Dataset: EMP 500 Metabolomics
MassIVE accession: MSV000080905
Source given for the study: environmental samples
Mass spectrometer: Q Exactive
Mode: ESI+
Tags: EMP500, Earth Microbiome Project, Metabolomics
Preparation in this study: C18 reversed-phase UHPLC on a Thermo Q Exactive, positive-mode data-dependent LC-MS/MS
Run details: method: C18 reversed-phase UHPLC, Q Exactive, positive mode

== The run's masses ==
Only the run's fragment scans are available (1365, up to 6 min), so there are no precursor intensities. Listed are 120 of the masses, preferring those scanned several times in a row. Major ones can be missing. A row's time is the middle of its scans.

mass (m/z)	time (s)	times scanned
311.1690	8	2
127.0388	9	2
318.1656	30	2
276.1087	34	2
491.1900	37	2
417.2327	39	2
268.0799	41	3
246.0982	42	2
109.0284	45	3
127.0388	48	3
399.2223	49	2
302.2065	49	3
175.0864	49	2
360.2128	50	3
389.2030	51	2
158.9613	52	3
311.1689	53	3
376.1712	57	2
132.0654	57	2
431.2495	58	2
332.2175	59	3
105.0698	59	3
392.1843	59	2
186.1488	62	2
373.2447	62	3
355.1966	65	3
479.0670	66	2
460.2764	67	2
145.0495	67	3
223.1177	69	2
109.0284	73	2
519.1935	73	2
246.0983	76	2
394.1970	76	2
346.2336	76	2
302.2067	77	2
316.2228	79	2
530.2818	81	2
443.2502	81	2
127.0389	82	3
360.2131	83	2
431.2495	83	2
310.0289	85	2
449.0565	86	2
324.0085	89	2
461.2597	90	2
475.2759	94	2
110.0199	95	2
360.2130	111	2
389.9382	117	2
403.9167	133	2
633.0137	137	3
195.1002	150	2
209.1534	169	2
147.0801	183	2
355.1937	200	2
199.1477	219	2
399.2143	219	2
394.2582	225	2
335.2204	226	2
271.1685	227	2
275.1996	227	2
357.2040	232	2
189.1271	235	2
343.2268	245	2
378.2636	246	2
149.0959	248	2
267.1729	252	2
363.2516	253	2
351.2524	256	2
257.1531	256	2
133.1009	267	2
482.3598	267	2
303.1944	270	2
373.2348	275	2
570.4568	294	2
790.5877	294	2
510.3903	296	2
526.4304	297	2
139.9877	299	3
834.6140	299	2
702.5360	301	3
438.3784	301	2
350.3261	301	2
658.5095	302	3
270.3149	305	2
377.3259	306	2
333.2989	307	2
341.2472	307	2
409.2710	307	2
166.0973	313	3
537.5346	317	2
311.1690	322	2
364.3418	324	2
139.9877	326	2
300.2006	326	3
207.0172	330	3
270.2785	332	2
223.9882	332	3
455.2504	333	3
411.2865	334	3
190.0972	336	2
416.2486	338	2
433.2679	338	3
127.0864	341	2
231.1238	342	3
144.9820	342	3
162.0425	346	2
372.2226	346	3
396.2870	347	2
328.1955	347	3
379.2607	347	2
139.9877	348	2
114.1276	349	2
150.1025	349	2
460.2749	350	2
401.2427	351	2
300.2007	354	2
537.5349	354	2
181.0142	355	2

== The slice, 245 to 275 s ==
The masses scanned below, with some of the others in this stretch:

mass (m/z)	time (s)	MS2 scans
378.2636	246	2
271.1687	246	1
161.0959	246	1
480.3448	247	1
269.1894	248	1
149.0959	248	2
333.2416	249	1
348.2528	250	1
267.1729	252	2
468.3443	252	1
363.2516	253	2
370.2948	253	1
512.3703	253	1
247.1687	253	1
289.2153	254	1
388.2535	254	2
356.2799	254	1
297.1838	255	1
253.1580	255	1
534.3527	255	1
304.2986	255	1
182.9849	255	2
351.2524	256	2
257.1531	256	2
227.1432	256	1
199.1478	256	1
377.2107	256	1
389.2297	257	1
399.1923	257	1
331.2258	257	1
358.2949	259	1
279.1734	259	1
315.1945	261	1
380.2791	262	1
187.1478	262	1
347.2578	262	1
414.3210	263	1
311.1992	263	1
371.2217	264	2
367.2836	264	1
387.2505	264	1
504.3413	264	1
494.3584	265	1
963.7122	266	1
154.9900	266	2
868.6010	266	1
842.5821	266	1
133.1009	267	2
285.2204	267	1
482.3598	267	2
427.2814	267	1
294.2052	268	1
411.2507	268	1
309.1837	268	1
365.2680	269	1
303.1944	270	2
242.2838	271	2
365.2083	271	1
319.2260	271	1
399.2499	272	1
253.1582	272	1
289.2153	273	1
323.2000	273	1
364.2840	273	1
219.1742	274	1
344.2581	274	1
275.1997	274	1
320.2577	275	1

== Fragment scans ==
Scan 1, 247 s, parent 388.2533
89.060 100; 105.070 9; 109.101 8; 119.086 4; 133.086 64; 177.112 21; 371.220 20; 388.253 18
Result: Likely Octaethylene glycol, OCCOCCOCCOCCOCCOCCOCCOCCO (C16H34O9, [M+NH4]+). Estimated probability 0.87.
Possible structures for C16H34O9 [M+NH4]+ (probability):
  Octaethylene glycol, OCCOCCOCCOCCOCCOCCOCCOCCO 87%
  not listed 13%
Fragment ions:
  388.253 precursor
  177.112 C8H17O4+ from *CCOCCOCCOCCO
  133.086 C6H13O3+ from *CCOCCOCCO
  119.086 C9H11+
  109.101 C8H13+
  105.070 C8H9+
  89.060 C4H9O2+ from *CCOCCO

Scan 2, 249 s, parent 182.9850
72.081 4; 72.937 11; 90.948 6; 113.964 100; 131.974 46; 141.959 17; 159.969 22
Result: Likely inorganic or metal-containing ion. Estimated probability 0.80.

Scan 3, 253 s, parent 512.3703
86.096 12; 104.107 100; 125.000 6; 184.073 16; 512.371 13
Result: Composition C25H55NO7P+; not identified further. Estimated probability 0.99. Class: Glycerophospholipids.
Fragment ions:
  512.371 precursor
  184.073 C5H15NO4P+
  125.000 C2H6O4P+
  104.107 C5H14NO+
  86.096 C5H12N+

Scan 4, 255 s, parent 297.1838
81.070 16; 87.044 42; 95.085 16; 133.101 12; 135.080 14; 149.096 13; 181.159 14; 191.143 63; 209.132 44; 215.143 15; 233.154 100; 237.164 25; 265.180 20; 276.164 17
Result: Ion formula probably C20H25O2+. Estimated probability 0.65.
Fragment ions:
  237.164 C18H21+
  233.154 C15H21O2+
  215.143 C15H19O+
  209.132 C16H17+
  191.143 C13H19O+
  181.159 C12H21O+
  149.096 C10H13O+
  135.080 C9H11O+
  133.101 C10H13+
  95.085 C7H11+
  87.044 C4H7O2+
  81.070 C6H9+

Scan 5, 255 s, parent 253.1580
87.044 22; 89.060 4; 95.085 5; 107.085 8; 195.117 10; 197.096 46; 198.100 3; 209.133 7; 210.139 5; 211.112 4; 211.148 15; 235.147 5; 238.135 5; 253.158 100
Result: Composition C18H21O+; not identified further. Estimated probability 1.00.
Fragment ions:
  253.158 precursor
  238.135 C17H18O+•
  235.147 C18H19+
  211.148 C16H19+
  211.112 C15H15O+
  210.139 C16H18+•
  209.133 C16H17+
  197.096 C14H13O+
  195.117 C15H15+
  107.085 C8H11+
  95.085 C7H11+

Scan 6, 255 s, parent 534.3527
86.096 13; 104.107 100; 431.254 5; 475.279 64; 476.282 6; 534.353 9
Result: Ion C25H54NNaO7P+, likely [M+Na]+ of C25H54NO7P; structure open. Estimated probability 0.99.
Fragment ions:
  534.353 precursor
  475.279 C22H45NaO7P+
  431.254 C20H41NaO6P+
  104.107 C5H14NO+
  86.096 C5H12N+

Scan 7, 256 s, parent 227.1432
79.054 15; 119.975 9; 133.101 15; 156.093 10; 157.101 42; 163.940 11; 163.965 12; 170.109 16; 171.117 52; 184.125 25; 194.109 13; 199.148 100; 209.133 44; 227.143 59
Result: Composition C16H19O+; not identified further. Estimated probability 0.99.
Fragment ions:
  227.143 precursor
  209.133 C16H17+
  199.148 C15H19+
  194.109 C15H14+•
  184.125 C14H16+•
  171.117 C13H15+
  170.109 C13H14+•
  157.101 C12H13+
  133.101 C10H13+
  79.054 C6H7+

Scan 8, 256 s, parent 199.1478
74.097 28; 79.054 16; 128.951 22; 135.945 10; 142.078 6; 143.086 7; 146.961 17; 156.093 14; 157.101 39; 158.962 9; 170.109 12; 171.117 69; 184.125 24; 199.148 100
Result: Composition C15H19+; not identified further. Estimated probability 0.99.
Fragment ions:
  199.148 precursor
  184.125 C14H16+•
  171.117 C13H15+
  170.109 C13H14+•
  157.101 C12H13+
  156.093 C12H12+•
  143.086 C11H11+
  79.054 C6H7+

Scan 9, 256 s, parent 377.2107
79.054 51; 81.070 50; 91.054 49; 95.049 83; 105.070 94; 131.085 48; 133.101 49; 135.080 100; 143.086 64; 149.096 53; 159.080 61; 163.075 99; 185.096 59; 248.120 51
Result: Ion formula probably C25H29O3+. Estimated probability 0.86.
Fragment ions:
  248.120 C18H16O+•
  185.096 C13H13O+
  163.075 C10H11O2+
  159.080 C11H11O+
  149.096 C10H13O+
  143.086 C11H11+
  135.080 C9H11O+
  133.101 C10H13+
  131.085 C10H11+
  105.070 C8H9+
  95.049 C6H7O+
  91.054 C7H7+
  81.070 C6H9+
  79.054 C6H7+

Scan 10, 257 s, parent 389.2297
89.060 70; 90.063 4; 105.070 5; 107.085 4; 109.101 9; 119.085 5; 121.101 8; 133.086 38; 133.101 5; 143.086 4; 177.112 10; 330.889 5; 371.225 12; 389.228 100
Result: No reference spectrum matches. Formula: undetermined. By mass alone: 143.086 C11H11+, 133.101 C10H13+, 133.086 C6H13O3+, 121.101 C9H13+, 119.085 C9H11+, 109.101 C8H13+, 107.085 C8H11+, 105.070 C8H9+, 89.060 C4H9O2+.

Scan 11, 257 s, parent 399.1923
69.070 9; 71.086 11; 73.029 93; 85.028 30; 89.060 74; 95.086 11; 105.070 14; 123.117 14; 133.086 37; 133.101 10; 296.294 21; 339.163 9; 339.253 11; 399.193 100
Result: Ion formula probably C25H28NaO3+. Another ion of the same compound would help confirm this. Estimated probability 0.83.
Fragment ions:
  399.193 precursor
  133.101 C10H13+
  123.117 C9H15+
  105.070 C8H9+
  95.086 C7H11+
  85.028 C4H5O2+
  73.029 C3H5O2+
  71.086 C5H11+
  69.070 C5H9+

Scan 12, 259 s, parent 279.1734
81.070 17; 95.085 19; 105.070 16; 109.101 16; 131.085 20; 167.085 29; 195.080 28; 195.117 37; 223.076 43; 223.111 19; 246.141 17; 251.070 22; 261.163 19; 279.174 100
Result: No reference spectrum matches. Formula: undetermined. Losses from the precursor: H2O to 261.163, C4H8 to 223.111. By mass alone: 131.085 C10H11+, 109.101 C8H13+, 105.070 C8H9+, 95.085 C7H11+, 81.070 C6H9+.

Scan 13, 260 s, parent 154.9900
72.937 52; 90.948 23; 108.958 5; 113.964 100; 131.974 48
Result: Likely inorganic or metal-containing ion. Estimated probability 0.80.

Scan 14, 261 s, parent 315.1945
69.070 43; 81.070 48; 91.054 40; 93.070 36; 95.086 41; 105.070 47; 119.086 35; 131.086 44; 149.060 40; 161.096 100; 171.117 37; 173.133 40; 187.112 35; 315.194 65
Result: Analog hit: FA 20:5;O | [M+H-H2O]+ | delta +13.9793 | +O -H2. (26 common, 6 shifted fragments) That gives C20H27O3+. The scaffold is a hypothesis.
Fragment ions:
  315.194 precursor
  187.112 C13H15O+
  173.133 C13H17+
  171.117 C13H15+
  161.096 C11H13O+
  131.086 C10H11+
  119.086 C9H11+
  105.070 C8H9+
  95.086 C7H11+
  93.070 C7H9+
  91.054 C7H7+
  81.070 C6H9+
  69.070 C5H9+

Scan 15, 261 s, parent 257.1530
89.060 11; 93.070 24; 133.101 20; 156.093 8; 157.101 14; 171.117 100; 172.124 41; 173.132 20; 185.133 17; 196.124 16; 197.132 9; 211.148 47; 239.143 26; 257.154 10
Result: Composition C17H21O2+; not identified further. Estimated probability 1.00.
Fragment ions:
  257.154 precursor
  239.143 C17H19O+
  211.148 C16H19+
  197.132 C15H17+
  196.124 C15H16+•
  185.133 C14H17+
  173.132 C13H17+
  172.124 C13H16+•
  171.117 C13H15+
  157.101 C12H13+
  133.101 C10H13+
  93.070 C7H9+

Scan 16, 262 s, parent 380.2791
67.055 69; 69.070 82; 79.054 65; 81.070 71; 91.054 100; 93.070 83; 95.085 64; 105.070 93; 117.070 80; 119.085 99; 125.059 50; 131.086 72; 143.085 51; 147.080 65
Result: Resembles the [M+NH4]+ spectrum of 7-hydroxy-1,4a-dimethyl-9-oxo-7-propan-2-yl-2,3,4,4b,5,6,10,10a-octahydrophenanthrene-1-carboxylic acid (CC(C)C1(O)C=C2C(=O)CC3C(C)(C(=O)O)CCCC3(C)C2CC1, m/z 352.2482); the precursor differs by +C2H4. (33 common, 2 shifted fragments) Formula C22H34O4, [M+NH4]+. The scaffold is a hypothesis.
Fragment ions:
  147.080 C10H11O+
  143.085 C11H11+
  131.086 C10H11+
  119.085 C9H11+
  117.070 C9H9+
  105.070 C8H9+
  95.085 C7H11+
  93.070 C7H9+
  91.054 C7H7+
  81.070 C6H9+
  79.054 C6H7+
  69.070 C5H9+
  67.055 C5H7+

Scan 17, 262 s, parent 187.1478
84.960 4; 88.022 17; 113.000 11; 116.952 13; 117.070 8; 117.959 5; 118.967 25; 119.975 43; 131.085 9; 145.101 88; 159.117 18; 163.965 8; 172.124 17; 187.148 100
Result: Ion formula probably C14H19+. Estimated probability 0.76.
Fragment ions:
  187.148 precursor
  172.124 C13H16+•
  159.117 C12H15+
  145.101 C11H13+
  131.085 C10H11+
  117.070 C9H9+

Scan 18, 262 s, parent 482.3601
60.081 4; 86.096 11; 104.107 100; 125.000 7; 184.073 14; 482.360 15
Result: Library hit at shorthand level: LPC O-16:0 | C24H52NO6P | [M+H]+.
Fragment ions:
  482.360 precursor
  184.073 C5H15NO4P+
  125.000 C2H6O4P+
  104.107 C5H14NO+
  86.096 C5H12N+
  60.081 C3H10N+

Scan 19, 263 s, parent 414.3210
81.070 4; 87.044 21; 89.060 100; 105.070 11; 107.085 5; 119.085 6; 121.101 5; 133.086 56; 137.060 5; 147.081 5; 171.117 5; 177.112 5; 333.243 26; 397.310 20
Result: Ion C23H44NO5+, likely [M+NH4]+ of C23H40O5; structure open. Estimated probability 0.72.
Fragment ions:
  333.243 C21H33O3+
  171.117 C13H15+
  147.081 C10H11O+
  137.060 C8H9O2+
  121.101 C9H13+
  119.085 C9H11+
  107.085 C8H11+
  105.070 C8H9+
  87.044 C4H7O2+
  81.070 C6H9+

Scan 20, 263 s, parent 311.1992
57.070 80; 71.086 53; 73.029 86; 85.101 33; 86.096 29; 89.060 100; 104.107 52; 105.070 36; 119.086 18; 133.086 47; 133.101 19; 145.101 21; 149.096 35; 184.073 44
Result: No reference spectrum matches. Formula: undetermined. By mass alone: 145.101 C11H13+, 133.101 C10H13+, 133.086 C6H13O3+, 119.086 C9H11+, 105.070 C8H9+, 104.107 C5H14NO+, 89.060 C4H9O2+, 86.096 C5H12N+, 85.101 C6H13+, 73.029 C3H5O2+, 71.086 C5H11+, 57.070 C4H9+.

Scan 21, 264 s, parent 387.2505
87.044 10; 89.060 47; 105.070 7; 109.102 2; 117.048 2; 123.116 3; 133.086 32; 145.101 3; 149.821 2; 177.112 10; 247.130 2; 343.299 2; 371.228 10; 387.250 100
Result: Ion formula probably C22H36NaO4+. Another ion of the same compound would help confirm this. Estimated probability 0.67.
Fragment ions:
  387.250 precursor
  247.130 C13H20NaO3+
  145.101 C11H13+
  123.116 C9H15+
  109.102 C8H13+
  105.070 C8H9+
  87.044 C4H7O2+

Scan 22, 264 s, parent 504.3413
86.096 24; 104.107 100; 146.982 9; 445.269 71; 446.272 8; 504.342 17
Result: Appears at about the same time as scan 18, and the two masses fit one molecule, C24H52NO6P, as [M+H]+ there and [M+Na]+ here. The ion is then C24H52NNaO6P+.
Fragment ions:
  504.342 precursor
  445.269 C21H43NaO6P+
  146.982 C2H5NaO4P+
  104.107 C5H14NO+
  86.096 C5H12N+

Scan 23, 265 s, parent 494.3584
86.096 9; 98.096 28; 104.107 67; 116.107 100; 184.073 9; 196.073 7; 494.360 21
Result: Ion formula probably C25H53NO6P+. Estimated probability 0.81. Class: Glycerophospholipids.
Fragment ions:
  494.360 precursor
  196.073 C6H15NO4P+
  184.073 C5H15NO4P+
  116.107 C6H14NO+
  104.107 C5H14NO+
  98.096 C6H12N+
  86.096 C5H12N+

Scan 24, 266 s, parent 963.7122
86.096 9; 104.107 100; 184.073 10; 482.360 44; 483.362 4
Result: Appears at about the same time as scan 18, and the two masses fit one molecule, C24H52NO6P, as [M+H]+ there and [2M+H]+ here. So this ion is probably C48H105N2O12P2+.
Fragment ions:
  184.073 C5H15NO4P+
  104.107 C5H14NO+
  86.096 C5H12N+

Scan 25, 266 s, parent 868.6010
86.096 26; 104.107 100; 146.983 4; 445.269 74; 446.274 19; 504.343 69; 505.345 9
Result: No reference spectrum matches. Formula: undetermined. By mass alone: 104.107 C5H14NO+, 86.096 C5H12N+.

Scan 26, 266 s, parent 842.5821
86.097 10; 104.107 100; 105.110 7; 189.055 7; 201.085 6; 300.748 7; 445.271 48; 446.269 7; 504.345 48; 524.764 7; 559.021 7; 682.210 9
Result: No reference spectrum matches. Formula: undetermined. By mass alone: 104.107 C5H14NO+, 86.097 C5H12N+.

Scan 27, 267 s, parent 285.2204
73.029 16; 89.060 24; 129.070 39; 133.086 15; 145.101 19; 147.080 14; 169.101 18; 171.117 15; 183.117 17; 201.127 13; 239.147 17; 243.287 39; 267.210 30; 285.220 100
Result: Ion formula probably C20H29O+. Estimated probability 0.86.
Fragment ions:
  285.220 precursor
  267.210 C20H27+
  201.127 C14H17O+
  183.117 C14H15+
  171.117 C13H15+
  169.101 C13H13+
  147.080 C10H11O+
  145.101 C11H13+
  129.070 C10H9+

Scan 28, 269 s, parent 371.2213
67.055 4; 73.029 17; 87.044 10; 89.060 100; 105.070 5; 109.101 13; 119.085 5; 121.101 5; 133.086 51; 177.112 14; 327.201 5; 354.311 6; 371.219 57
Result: Ion C23H31O4+, likely [M+H]+ of C23H30O4; structure open. A better scan would help confirm this. Estimated probability 0.87.
Fragment ions:
  371.219 precursor
  121.101 C9H13+
  119.085 C9H11+
  109.101 C8H13+
  105.070 C8H9+
  87.044 C4H7O2+
  73.029 C3H5O2+
  67.055 C5H7+

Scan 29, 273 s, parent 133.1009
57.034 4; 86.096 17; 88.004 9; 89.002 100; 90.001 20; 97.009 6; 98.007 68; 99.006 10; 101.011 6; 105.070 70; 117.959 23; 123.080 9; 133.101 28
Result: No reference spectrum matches. Formula: undetermined. Losses from the precursor: C2H4 to 105.070. By mass alone: 105.070 C8H9+.

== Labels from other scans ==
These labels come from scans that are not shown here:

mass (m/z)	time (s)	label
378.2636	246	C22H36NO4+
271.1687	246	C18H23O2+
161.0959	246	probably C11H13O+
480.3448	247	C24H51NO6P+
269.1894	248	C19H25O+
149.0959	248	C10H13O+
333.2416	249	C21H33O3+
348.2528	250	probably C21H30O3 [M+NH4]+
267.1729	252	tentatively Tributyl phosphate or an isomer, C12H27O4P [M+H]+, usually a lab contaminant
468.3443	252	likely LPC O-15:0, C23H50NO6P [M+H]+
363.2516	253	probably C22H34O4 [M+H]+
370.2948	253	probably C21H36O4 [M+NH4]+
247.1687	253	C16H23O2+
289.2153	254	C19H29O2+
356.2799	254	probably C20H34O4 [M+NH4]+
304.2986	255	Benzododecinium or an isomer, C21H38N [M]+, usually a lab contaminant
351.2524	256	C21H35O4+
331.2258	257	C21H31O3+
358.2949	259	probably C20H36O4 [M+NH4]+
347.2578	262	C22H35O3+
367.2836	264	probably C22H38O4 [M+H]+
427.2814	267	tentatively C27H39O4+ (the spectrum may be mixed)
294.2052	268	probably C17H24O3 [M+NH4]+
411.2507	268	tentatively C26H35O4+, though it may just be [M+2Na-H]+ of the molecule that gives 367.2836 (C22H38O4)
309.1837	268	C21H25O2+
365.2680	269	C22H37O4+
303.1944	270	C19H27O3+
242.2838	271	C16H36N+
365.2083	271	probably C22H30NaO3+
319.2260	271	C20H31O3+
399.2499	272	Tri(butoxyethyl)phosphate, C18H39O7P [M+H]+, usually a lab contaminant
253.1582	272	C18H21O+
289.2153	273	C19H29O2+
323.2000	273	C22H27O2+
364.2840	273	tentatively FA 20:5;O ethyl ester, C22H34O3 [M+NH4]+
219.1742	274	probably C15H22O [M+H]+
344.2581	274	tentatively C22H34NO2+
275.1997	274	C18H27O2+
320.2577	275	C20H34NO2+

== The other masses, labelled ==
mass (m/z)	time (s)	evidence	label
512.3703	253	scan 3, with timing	probably [M+H]+ of the molecule that gives 534.3527 (C25H54NO7P)
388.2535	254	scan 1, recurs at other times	likely Octaethylene glycol, C16H34O9 [M+NH4]+, usually a lab contaminant (perhaps background, or a peak's tail)
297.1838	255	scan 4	tentatively C20H25O2+
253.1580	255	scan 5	C18H21O+
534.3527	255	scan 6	probably C25H54NO7P [M+Na]+
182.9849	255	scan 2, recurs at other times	probably an inorganic or metal-containing ion (perhaps background, or a peak's tail)
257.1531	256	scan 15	C17H21O2+
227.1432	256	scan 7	C16H19O+
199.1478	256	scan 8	C15H19+
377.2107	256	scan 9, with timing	tentatively C25H29O3+, though it may just be [M+K]+ of the molecule that gives 356.2799 (C20H34O4)
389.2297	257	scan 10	not assigned
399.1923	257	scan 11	tentatively C25H28NaO3+
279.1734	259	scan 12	not assigned
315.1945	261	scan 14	C20H27O3+
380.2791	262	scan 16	probably C22H34O4 [M+NH4]+
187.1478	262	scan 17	tentatively C14H19+
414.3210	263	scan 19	probably C23H40O5 [M+NH4]+
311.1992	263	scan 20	not assigned
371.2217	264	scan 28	probably C23H30O4 [M+H]+
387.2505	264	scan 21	tentatively C22H36NaO4+
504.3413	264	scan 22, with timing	probably [M+Na]+ of the molecule that gives 482.3598 (putatively LPC O-16:0)
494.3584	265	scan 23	tentatively C25H53NO6P+
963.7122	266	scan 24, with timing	probably [2M+H]+ of the molecule that gives 482.3598 (putatively LPC O-16:0)
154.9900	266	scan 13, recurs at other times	probably an inorganic or metal-containing ion (perhaps background, or a peak's tail)
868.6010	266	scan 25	not assigned
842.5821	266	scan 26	not assigned
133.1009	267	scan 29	not assigned
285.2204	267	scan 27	tentatively C20H29O+
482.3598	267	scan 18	putatively LPC O-16:0, C24H52NO6P [M+H]+

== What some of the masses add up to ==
- At 255 s, 2 masses probably come from one molecule, C25H54NO7P: 534.3527 [M+Na]+ and 512.3703 [M+H]+.
- At 267 s, 3 masses probably come from one molecule, putatively LPC O-16:0 (C24H52NO6P): 482.3598 [M+H]+, 504.3413 [M+Na]+ and 963.7122 [2M+H]+.